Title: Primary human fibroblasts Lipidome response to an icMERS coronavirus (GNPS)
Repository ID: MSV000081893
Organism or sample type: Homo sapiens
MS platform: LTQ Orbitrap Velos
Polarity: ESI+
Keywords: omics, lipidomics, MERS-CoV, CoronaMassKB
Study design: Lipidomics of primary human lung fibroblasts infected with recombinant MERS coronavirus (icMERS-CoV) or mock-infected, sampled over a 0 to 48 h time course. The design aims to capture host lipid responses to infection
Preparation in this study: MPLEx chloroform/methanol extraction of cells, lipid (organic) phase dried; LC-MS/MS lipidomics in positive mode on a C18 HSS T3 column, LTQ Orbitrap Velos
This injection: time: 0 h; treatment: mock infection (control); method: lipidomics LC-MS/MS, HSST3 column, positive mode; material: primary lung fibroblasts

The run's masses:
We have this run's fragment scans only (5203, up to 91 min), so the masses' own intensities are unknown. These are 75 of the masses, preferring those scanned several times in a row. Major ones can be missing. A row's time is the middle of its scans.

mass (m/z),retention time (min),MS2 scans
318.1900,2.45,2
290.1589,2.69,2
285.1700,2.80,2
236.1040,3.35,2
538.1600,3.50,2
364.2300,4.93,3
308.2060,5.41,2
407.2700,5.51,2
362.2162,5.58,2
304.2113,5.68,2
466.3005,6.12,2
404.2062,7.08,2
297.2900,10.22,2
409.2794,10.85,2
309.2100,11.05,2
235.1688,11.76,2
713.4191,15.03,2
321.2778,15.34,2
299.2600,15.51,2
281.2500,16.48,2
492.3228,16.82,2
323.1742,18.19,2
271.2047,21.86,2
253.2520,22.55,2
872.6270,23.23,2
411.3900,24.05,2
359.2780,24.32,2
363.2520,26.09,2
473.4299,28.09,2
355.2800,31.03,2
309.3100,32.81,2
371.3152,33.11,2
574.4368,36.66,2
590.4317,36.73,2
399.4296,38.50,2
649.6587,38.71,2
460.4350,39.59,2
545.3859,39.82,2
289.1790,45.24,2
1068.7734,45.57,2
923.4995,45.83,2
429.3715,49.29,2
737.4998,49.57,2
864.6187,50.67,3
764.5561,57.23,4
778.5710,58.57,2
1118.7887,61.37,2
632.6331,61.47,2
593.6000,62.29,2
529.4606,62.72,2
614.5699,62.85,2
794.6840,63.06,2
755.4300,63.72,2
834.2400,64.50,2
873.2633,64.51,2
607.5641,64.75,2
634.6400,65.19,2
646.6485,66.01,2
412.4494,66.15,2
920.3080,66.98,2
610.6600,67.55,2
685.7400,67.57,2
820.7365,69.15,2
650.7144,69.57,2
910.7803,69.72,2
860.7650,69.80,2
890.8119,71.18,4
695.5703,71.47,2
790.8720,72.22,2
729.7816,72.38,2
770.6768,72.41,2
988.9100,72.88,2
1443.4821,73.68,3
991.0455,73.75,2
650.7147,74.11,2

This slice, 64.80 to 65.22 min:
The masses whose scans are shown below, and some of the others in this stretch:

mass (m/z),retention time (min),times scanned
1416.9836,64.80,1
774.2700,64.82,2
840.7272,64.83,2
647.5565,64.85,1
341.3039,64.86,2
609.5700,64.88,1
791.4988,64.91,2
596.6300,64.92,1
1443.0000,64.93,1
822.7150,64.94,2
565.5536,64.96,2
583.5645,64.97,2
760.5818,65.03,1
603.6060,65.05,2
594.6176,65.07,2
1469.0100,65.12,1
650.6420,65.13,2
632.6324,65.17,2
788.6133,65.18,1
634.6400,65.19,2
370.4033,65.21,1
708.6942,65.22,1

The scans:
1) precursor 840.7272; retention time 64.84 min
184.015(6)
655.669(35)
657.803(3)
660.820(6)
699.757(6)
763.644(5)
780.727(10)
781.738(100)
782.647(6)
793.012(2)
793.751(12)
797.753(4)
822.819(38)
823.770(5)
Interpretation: Best ion formula, uncertain: C50H98NO8+. Some main peaks are unassigned, so the spectrum may be mixed.

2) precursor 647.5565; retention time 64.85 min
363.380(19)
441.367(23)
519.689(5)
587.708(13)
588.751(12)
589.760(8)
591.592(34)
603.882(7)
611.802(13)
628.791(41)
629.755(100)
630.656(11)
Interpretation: Likely inorganic or metal-containing ion.

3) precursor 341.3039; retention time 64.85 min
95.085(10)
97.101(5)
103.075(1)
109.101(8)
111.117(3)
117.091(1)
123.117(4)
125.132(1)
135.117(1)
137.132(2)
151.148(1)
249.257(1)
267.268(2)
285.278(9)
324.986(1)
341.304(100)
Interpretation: Ion formula C21H41O3+; adduct and structure open.
Peak assignments: 95.085 C7H11+ | 97.101 C7H13+ | 103.075 C5H11O2+ | 109.101 C8H13+ | 111.117 C8H15+ | 117.091 C6H13O2+ | 123.117 C9H15+ | 125.132 C9H17+ | 135.117 C10H15+ | 137.132 C10H17+ | 151.148 C11H19+ | 249.257 C18H33+ loss of C3H8O3 | 267.268 C18H35O+ loss of C3H6O2 | 285.278 C18H37O2+ loss of C3H4O | 341.304 precursor

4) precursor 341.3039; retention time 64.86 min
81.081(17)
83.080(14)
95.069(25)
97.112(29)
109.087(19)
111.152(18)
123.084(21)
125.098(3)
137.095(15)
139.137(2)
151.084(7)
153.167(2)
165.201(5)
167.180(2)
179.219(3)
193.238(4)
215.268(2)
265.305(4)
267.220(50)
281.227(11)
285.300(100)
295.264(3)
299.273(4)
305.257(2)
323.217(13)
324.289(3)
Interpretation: Best ion formula, uncertain: C21H41O3+. This scan alone may not settle the call. Some main peaks are unassigned, so the spectrum may be mixed.

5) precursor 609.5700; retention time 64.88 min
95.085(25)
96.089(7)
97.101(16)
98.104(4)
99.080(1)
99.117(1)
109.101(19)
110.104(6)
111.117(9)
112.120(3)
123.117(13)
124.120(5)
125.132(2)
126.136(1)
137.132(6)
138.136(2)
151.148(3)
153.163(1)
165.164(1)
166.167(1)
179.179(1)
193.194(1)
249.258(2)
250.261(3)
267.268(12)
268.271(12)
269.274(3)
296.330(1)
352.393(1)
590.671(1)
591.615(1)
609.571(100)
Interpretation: Best ion formula, uncertain: C39H75O4+.

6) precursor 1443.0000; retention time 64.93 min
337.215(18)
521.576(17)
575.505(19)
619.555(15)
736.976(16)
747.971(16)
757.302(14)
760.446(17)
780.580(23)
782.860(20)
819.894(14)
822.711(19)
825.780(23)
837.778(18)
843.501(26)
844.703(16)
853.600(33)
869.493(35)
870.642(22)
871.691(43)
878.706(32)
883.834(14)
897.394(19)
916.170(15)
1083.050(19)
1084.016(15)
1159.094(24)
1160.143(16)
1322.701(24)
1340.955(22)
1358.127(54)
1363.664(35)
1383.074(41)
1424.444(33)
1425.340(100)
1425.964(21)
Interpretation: Best ion formula, uncertain: C79H146NO17P2+. Some main peaks are unassigned, so the spectrum may be mixed.

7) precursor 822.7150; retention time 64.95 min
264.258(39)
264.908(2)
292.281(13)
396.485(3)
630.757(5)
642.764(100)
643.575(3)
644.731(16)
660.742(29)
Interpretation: Ion formula C50H96NO7+; adduct and structure open. This scan alone may not settle the call. Some main peaks are unassigned, so the spectrum may be mixed.

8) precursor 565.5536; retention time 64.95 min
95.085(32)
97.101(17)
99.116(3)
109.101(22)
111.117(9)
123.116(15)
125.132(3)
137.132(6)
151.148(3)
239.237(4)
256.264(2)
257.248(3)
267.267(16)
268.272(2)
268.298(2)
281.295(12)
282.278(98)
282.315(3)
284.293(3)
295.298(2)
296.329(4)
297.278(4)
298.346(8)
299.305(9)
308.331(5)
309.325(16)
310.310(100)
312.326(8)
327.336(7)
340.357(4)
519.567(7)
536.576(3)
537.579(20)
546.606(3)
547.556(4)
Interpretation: Small ions: 137.132 C10H17+, 123.116 C9H15+, 111.117 C8H15+, 109.101 C8H13+, 97.101 C7H13+, 95.085 C7H11+. No confident formula. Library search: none.

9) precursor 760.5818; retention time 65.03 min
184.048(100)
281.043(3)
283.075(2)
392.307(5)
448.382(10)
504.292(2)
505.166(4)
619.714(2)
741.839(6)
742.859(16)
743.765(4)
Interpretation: Best ion formula, uncertain: C42H83NO8P+.

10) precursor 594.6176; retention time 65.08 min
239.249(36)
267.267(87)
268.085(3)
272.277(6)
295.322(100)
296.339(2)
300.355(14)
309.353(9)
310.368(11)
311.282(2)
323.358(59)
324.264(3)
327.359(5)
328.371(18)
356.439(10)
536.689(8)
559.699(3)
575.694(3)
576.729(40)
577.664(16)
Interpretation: Best ion formula, uncertain: C39H80NO2+. This scan alone may not settle the call.

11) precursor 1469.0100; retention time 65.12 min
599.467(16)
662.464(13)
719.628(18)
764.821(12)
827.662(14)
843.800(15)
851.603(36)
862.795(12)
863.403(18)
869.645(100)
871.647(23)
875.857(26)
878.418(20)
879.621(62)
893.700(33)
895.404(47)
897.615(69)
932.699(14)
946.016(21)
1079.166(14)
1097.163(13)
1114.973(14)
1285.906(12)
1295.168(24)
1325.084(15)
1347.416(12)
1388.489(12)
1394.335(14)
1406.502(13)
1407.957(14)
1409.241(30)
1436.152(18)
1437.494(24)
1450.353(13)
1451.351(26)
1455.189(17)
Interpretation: Best ion formula, uncertain: C81H146NO17P2+. What was isolated is the M+2 isotope of that ion.

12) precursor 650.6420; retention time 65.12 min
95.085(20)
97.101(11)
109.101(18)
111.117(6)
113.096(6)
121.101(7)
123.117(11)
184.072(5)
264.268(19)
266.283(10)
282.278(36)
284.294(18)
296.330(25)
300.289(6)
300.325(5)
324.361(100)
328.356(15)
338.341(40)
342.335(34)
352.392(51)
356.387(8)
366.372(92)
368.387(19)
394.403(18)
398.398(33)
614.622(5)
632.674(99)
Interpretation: [M+H]+ of Cer 42:1;O2, C42H83NO3.
Peak assignments: 95.085 C7H11+ | 97.101 C7H13+ | 109.101 C8H13+ | 111.117 C8H15+ | 113.096 C7H13O+ | 121.101 C9H13+ | 123.117 C9H15+ | 264.268 C18H34N+ | 266.283 C18H36N+ | 282.278 C18H36NO+ | 284.294 C18H38NO+ | 296.330 C20H42N+ | 300.289 C18H38NO2+ | 300.325 C19H42NO+ | 324.361 C22H46N+ | 328.356 C21H46NO+ | 338.341 C22H44NO+ | 342.335 C21H44NO2+ | 352.392 C24H50N+ | 356.387 C23H50NO+ | 366.372 C24H48NO+ | 368.387 C24H50NO+ | 394.403 C26H52NO+ | 398.398 C25H52NO2+ | 614.622 C42H80NO+ loss of 2 H2O

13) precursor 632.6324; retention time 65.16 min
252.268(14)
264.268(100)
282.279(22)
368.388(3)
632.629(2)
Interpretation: The fragments point to ceramide: Cer 18:1;O2/24:0, C42H83NO3, [M+H-H2O]+.
Peak assignments: 252.268 C17H34N+ | 264.268 C18H34N+ | 282.279 C18H36NO+ | 632.629 precursor

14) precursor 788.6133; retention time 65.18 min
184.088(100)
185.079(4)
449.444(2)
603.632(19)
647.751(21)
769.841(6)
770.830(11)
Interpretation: C44H87NO8P+; most likely C44H86NO8P as [M+H]+. No structure assigned.
Peak assignments: 185.079 C9H13O4+

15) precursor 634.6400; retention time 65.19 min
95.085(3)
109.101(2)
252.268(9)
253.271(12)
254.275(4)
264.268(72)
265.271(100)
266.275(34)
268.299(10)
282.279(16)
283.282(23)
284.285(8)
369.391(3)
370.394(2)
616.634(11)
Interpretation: Best ion formula, uncertain: C42H82NO2+. What was isolated is the M+2 isotope of that ion.

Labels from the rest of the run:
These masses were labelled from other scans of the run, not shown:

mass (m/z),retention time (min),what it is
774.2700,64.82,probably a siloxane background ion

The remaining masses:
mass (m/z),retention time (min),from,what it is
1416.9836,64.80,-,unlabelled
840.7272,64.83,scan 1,tentatively C50H98NO8+ (the spectrum may be mixed)
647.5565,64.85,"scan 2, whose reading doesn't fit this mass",unlabelled
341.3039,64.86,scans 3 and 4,C21H41O3+
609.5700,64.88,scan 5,perhaps an isotope peak of C39H75O4+
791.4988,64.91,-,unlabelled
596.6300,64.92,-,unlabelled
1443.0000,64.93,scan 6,tentatively C79H146NO17P2+ (the spectrum may be mixed)
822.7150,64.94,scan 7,probably C50H96NO7+ (the spectrum may be mixed)
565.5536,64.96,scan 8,unlabelled
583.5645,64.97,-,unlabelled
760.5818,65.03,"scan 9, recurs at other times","tentatively C42H83NO8P+ (perhaps background, or a peak's tail)"
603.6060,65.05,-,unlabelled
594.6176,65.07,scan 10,tentatively C39H80NO2+
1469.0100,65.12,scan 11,perhaps an isotope peak of C81H146NO17P2+
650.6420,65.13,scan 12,"Cer 42:1;O2, C42H83NO3 [M+H]+"
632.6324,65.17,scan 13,"Cer 18:1;O2/24:0, C42H83NO3 [M+H-H2O]+"
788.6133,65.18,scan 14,probably C44H86NO8P [M+H]+
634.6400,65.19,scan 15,perhaps an isotope peak of C42H82NO2+
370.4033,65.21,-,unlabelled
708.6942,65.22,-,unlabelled